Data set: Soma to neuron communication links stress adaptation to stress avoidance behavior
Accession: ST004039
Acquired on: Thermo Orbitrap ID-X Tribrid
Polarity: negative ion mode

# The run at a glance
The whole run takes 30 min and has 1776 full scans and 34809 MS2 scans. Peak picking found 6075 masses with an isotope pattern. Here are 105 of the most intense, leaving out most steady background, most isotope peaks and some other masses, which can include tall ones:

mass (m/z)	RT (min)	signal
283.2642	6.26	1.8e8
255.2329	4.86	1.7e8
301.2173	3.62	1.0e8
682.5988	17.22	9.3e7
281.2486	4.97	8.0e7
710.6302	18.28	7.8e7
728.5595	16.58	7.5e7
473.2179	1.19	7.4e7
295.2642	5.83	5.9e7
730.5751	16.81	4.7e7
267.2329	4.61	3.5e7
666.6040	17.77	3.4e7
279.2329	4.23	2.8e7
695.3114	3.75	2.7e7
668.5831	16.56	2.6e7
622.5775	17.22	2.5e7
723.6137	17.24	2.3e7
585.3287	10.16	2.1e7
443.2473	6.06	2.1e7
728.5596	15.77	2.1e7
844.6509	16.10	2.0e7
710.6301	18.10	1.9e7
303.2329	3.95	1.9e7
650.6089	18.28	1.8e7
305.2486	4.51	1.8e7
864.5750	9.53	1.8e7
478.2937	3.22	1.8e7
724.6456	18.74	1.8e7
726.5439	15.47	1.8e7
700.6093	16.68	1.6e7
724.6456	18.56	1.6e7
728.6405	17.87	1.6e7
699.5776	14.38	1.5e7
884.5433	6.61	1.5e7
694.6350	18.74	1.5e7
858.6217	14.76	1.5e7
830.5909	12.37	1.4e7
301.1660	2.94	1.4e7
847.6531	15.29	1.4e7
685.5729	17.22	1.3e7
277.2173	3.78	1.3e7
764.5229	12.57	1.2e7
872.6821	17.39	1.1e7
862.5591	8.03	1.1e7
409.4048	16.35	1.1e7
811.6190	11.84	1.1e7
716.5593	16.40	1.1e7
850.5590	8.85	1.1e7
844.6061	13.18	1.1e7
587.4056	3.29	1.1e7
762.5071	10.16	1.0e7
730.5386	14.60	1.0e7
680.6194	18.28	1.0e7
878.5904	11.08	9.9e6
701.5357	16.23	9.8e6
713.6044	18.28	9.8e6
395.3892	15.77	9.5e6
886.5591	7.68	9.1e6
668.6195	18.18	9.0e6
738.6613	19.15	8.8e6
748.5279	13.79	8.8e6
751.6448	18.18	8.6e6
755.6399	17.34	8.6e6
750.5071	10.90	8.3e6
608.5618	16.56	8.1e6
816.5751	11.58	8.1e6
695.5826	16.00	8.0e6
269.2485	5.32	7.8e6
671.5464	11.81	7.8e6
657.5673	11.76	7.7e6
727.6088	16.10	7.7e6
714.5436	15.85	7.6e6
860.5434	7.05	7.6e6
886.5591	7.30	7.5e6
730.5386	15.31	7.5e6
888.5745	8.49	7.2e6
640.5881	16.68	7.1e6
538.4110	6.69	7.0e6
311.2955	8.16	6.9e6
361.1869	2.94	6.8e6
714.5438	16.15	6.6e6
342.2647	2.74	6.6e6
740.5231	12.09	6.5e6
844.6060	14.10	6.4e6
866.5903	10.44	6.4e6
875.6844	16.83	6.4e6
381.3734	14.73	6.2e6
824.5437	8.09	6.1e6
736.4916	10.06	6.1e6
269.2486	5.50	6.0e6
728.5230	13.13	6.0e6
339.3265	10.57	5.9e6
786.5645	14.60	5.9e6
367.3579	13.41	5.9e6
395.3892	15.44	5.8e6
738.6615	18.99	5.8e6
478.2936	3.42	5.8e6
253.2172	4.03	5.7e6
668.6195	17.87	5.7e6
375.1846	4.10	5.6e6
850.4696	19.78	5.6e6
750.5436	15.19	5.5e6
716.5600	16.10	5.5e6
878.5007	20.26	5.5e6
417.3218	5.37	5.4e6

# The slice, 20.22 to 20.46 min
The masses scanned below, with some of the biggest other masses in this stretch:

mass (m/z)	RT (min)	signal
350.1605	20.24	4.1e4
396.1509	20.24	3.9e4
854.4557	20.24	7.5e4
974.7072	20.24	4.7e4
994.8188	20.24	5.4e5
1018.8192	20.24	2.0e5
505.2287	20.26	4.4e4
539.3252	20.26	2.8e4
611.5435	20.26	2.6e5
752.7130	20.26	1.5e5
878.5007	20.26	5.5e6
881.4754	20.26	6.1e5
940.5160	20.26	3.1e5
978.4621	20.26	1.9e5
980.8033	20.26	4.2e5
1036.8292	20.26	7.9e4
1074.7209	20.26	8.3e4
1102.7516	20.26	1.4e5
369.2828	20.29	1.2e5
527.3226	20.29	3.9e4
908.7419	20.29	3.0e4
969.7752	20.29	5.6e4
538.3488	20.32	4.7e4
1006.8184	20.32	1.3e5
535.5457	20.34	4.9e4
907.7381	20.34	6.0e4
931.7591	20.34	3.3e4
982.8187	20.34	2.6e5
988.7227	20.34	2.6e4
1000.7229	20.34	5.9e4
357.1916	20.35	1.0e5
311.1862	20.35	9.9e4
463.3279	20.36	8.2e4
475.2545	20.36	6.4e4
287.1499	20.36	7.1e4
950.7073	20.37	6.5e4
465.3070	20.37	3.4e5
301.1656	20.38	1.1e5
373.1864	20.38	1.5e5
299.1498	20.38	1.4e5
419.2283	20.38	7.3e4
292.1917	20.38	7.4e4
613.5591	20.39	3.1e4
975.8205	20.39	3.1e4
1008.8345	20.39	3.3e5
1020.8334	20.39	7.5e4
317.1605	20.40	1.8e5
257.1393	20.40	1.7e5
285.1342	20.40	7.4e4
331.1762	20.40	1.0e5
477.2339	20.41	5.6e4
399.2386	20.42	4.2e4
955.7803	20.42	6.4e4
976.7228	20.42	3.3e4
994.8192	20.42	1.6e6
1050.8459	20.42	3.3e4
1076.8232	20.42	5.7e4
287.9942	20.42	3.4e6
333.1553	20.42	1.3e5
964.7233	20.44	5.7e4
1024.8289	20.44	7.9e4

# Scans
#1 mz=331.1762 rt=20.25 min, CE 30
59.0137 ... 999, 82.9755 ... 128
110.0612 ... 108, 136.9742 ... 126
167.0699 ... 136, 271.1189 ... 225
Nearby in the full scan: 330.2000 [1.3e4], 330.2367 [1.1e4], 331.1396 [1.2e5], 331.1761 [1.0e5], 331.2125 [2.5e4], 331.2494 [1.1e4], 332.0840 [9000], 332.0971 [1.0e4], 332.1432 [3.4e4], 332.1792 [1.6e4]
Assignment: The ion is C16H27O7-. A better scan would help confirm this. The spectrum may be mixed.
Peak formulas, by exact mass: m/z 271.1189 C13H19O6-; m/z 59.0137 C2H3O2-

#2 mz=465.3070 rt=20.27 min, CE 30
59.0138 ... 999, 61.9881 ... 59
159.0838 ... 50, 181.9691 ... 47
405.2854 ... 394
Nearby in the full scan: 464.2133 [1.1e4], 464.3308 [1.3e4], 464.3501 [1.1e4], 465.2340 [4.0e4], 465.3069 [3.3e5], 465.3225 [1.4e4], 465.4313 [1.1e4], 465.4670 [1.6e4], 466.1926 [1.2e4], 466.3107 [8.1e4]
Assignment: Losses from the precursor: C2H4O2 to 405.2854. Formula candidates: C23H45O9-, score 0.40.

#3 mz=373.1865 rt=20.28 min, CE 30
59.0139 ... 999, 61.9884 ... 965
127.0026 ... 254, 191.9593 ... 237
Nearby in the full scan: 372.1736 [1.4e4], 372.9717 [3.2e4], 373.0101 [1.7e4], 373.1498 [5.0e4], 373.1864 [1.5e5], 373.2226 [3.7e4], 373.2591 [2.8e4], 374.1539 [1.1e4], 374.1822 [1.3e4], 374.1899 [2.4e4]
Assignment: Best ion formula, uncertain: C18H29O8-. A better scan would help confirm this. The spectrum may be mixed.

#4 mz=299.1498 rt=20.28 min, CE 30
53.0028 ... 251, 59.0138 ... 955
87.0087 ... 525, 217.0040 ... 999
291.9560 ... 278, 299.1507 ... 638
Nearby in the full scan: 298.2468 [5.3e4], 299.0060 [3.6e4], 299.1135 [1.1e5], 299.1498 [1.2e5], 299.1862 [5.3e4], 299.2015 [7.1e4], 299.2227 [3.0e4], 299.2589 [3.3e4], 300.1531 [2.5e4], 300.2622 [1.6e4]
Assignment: Best ion formula, uncertain: C15H23O6-. A better scan would help confirm this. The spectrum may be mixed.
Peak formulas, by exact mass: m/z 299.1507 C15H23O6- precursor; m/z 87.0087 C3H3O3-; m/z 59.0138 C2H3O2-; m/z 53.0028 C3HO-

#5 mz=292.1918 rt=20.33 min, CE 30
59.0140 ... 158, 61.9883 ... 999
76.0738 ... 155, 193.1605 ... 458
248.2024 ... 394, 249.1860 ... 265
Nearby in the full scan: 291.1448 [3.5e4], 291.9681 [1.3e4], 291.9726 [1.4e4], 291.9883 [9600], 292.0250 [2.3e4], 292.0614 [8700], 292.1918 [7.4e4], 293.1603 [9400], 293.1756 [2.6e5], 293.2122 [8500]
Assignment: Best ion formula, uncertain: C17H26NO3-. A better scan would help confirm this. The spectrum may be mixed.
Peak formulas, by exact mass: m/z 249.1860 C16H25O2-; m/z 248.2024 C16H26NO-; m/z 193.1605 C13H21O-; m/z 59.0140 C2H3O2-

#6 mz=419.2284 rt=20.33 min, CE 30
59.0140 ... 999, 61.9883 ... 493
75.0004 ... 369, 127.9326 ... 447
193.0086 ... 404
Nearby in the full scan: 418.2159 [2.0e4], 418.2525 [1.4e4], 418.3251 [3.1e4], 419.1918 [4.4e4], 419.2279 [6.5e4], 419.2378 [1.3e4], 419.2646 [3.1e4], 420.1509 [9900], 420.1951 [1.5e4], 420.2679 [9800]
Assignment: Best ion formula, uncertain: C20H35O9-. A better scan would help confirm this. Much of the strong signal is not assigned to this ion. The spectrum may be mixed.

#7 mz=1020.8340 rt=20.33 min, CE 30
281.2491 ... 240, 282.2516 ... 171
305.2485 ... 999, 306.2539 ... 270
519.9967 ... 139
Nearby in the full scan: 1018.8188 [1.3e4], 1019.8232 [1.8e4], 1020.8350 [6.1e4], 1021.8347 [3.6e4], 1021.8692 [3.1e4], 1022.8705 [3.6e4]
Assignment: Best ion formula, uncertain: C61H115NO8P-. A better scan would help confirm this.
Peak formulas, by exact mass: m/z 305.2485 C20H33O2-; m/z 281.2491 C18H33O2-

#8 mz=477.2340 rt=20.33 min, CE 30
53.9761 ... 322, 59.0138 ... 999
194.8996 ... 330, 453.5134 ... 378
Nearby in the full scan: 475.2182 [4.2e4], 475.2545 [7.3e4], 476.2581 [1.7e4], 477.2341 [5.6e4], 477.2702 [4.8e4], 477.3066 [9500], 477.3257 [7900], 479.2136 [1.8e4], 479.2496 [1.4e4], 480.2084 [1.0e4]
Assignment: Best ion formula, uncertain: C22H37O11-. A better scan would help confirm this. Much of the strong signal is not assigned to this ion. The spectrum may be mixed.

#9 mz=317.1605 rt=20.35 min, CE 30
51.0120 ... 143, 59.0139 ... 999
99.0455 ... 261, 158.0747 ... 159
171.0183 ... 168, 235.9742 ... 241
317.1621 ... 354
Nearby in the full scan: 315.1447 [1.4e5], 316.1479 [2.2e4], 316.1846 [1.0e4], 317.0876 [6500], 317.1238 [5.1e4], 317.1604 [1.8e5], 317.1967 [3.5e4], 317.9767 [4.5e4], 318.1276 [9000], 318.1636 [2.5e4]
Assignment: The ion is C15H25O7-. A better scan would help confirm this.
Peak formulas, by exact mass: m/z 317.1621 C15H25O7- precursor; m/z 99.0455 C5H7O2-; m/z 59.0139 C2H3O2-

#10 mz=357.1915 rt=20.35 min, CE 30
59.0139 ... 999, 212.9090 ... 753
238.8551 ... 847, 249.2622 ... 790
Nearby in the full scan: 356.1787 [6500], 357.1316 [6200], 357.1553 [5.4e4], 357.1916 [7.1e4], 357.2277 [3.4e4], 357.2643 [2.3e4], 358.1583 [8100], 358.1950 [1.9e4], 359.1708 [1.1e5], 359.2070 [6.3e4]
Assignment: Best ion formula, uncertain: C18H29O7-. Much of the strong signal is not assigned to this ion. The spectrum may be mixed.

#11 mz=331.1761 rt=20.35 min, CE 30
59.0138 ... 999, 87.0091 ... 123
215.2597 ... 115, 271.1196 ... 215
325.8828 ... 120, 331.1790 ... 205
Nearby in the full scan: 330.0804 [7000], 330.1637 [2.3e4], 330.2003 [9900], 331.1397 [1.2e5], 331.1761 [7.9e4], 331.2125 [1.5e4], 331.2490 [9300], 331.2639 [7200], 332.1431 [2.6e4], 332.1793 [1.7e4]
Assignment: Best ion formula, uncertain: C16H27O7-. The spectrum may be mixed.
Peak formulas, by exact mass: m/z 331.1790 C16H27O7- precursor; m/z 271.1196 C13H19O6-; m/z 87.0091 C3H3O3-; m/z 59.0138 C2H3O2-

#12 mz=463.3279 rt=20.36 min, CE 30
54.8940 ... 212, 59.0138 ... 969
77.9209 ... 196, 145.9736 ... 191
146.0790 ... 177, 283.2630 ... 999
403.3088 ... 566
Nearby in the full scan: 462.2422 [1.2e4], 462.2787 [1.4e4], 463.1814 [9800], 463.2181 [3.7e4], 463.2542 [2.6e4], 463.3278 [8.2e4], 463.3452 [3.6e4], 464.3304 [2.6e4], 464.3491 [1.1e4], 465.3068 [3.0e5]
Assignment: Best ion formula, uncertain: C24H47O8-. Another ion of the same compound would help confirm this. The spectrum may be mixed.

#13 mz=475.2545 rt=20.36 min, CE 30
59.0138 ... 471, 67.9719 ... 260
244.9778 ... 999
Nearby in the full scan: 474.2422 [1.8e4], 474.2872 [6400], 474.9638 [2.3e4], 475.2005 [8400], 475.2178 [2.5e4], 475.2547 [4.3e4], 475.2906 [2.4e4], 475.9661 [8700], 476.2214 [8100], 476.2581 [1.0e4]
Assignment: Best ion formula, uncertain: C23H39O10-. Another ion of the same compound would help confirm this. Much of the strong signal is not assigned to this ion. The spectrum may be mixed.

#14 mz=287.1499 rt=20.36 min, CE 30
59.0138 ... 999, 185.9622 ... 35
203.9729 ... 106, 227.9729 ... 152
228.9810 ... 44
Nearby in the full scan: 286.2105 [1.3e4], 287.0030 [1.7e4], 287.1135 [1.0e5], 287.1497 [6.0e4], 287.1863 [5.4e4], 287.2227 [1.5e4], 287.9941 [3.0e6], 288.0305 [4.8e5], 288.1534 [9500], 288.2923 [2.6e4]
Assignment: Best ion formula, uncertain: C14H23O6-. The spectrum may be mixed.
Peak formulas, by exact mass: m/z 59.0138 C2H3O2-

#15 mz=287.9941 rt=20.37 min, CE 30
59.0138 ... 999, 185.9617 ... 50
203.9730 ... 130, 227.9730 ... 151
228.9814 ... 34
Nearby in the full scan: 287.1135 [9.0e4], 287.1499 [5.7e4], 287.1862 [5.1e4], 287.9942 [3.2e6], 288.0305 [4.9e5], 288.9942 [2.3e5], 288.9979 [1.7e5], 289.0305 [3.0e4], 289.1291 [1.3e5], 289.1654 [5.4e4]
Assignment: Losses from the precursor: C2H4O2 to 227.9730. Formula candidates: C8H8N3O5P2-, score 0.54; C6H11NO8PS-, score 0.12. The first would be C8H9N3O5P2 as [M-H]-. If C8H8N3O5P2-: fragments: 227.9730 C6H4N3O3P2-, 203.9730 C4H4N3O3P2-, 59.0138 C2H3O2-.

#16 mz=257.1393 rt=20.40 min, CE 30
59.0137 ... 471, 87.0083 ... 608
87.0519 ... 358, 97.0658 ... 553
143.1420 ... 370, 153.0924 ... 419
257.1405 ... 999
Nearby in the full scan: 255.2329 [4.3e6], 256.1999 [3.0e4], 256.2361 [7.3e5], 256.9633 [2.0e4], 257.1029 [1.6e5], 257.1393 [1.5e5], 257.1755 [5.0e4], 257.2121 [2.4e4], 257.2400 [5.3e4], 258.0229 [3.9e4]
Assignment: The ion is C13H21O5-.
Peak formulas, by exact mass: m/z 257.1405 C13H21O5- precursor; m/z 153.0924 C9H13O2-; m/z 97.0658 C6H9O-; m/z 87.0083 C3H3O3-; m/z 59.0137 C2H3O2-

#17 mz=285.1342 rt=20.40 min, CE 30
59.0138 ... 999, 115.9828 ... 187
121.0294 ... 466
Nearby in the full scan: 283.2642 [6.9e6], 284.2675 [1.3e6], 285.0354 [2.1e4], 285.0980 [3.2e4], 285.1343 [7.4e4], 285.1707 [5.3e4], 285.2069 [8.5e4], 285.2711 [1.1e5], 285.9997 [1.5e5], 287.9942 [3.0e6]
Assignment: The ion is C14H21O6-.
Peak formulas, by exact mass: m/z 121.0294 C7H5O2-; m/z 59.0138 C2H3O2-

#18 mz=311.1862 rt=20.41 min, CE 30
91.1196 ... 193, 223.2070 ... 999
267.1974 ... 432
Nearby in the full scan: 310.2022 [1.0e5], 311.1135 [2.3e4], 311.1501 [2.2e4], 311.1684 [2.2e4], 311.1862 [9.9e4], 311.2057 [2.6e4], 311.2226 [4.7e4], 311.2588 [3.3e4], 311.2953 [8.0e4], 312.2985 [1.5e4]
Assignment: The ion is C17H27O5-.
Peak formulas, by exact mass: m/z 267.1974 C16H27O3-; m/z 223.2070 C15H27O-

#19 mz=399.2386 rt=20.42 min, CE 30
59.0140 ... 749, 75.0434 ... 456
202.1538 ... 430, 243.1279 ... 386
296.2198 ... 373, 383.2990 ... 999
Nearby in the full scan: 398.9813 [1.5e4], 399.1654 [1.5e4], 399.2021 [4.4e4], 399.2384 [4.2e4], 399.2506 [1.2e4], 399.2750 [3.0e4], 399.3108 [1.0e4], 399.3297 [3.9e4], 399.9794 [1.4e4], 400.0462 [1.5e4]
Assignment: Best ion formula, uncertain: C21H35O7-. A better scan would help confirm this. Much of the strong signal is not assigned to this ion. The spectrum may be mixed.

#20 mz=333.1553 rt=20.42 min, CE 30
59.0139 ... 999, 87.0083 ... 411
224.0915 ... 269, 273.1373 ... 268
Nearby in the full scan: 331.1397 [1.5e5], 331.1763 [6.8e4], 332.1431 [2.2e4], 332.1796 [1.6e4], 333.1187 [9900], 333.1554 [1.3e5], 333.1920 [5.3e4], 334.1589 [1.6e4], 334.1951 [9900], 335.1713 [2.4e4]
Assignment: The ion is C15H25O8-.
Peak formulas, by exact mass: m/z 87.0083 C3H3O3-; m/z 59.0139 C2H3O2-

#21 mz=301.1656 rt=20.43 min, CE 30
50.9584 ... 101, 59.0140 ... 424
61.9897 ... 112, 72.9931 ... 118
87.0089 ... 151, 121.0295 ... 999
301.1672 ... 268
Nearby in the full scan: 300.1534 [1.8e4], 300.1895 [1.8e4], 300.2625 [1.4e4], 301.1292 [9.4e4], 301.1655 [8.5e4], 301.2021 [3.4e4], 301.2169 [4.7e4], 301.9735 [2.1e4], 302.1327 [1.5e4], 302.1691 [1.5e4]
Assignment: The ion is C15H25O6-.
Peak formulas, by exact mass: m/z 301.1672 C15H25O6- precursor; m/z 121.0295 C7H5O2-; m/z 87.0089 C3H3O3-; m/z 72.9931 C2HO3-; m/z 59.0140 C2H3O2-

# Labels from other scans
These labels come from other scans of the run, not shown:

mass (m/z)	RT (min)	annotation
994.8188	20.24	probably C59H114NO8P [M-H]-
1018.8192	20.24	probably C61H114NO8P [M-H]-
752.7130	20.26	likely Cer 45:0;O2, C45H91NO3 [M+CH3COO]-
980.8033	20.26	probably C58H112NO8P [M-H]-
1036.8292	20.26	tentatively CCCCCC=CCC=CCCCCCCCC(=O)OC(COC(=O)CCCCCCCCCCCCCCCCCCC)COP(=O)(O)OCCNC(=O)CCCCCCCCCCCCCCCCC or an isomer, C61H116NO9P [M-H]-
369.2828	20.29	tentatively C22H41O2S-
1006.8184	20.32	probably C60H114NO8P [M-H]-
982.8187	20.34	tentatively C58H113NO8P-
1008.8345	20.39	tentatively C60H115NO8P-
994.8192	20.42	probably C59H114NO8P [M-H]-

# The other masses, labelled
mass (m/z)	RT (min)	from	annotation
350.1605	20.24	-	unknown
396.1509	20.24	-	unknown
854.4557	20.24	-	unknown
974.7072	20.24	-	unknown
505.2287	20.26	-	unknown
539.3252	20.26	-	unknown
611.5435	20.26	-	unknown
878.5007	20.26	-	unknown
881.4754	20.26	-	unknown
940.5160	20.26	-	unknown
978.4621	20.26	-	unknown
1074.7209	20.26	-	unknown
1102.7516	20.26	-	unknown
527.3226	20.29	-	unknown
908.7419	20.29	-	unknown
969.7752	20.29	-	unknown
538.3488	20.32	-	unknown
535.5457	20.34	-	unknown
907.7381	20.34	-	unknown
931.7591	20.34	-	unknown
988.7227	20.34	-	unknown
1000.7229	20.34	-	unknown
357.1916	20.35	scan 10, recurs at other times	tentatively C18H29O7- (the spectrum may be mixed) (perhaps background, or a peak's tail)
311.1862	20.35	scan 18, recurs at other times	C17H27O5- (perhaps background, or a peak's tail)
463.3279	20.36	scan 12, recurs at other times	tentatively C24H47O8- (the spectrum may be mixed) (perhaps background, or a peak's tail)
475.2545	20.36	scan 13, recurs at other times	tentatively C23H39O10- (the spectrum may be mixed) (perhaps background, or a peak's tail)
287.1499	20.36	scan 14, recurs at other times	tentatively C14H23O6- (the spectrum may be mixed) (perhaps background, or a peak's tail)
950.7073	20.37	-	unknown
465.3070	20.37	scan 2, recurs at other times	unknown (perhaps background, or a peak's tail)
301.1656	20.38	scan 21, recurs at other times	C15H25O6- (perhaps background, or a peak's tail)
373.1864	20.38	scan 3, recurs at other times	tentatively C18H29O8- (the spectrum may be mixed) (perhaps background, or a peak's tail)
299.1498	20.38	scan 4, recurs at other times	tentatively C15H23O6- (the spectrum may be mixed) (perhaps background, or a peak's tail)
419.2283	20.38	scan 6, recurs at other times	tentatively C20H35O9- (the spectrum may be mixed) (perhaps background, or a peak's tail)
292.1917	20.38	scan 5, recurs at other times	tentatively C17H26NO3- (the spectrum may be mixed) (perhaps background, or a peak's tail)
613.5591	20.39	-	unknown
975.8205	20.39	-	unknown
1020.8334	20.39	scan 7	tentatively C61H115NO8P-
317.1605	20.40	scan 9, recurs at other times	probably C15H25O7- (perhaps background, or a peak's tail)
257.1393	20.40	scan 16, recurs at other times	C13H21O5- (perhaps background, or a peak's tail)
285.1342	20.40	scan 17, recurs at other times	C14H21O6- (perhaps background, or a peak's tail)
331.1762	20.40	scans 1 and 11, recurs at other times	probably C16H27O7- (the spectrum may be mixed) (perhaps background, or a peak's tail)
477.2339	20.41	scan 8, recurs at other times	tentatively C22H37O11- (the spectrum may be mixed) (perhaps background, or a peak's tail)
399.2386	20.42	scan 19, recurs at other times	tentatively C21H35O7- (the spectrum may be mixed) (perhaps background, or a peak's tail)
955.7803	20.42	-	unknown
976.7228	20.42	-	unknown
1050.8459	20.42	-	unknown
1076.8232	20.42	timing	probably [M-H+CH3COONa]- of the molecule that gives 994.8192 (C59H114NO8P)
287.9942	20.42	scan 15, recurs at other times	unknown (perhaps background, or a peak's tail)
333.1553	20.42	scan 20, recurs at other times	C15H25O8- (perhaps background, or a peak's tail)
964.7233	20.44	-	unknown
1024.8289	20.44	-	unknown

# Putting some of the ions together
- At 20.42 min, 2 masses probably come from one molecule, C59H114NO8P: 994.8192 [M-H]- and 1076.8232 [M-H+CH3COONa]-.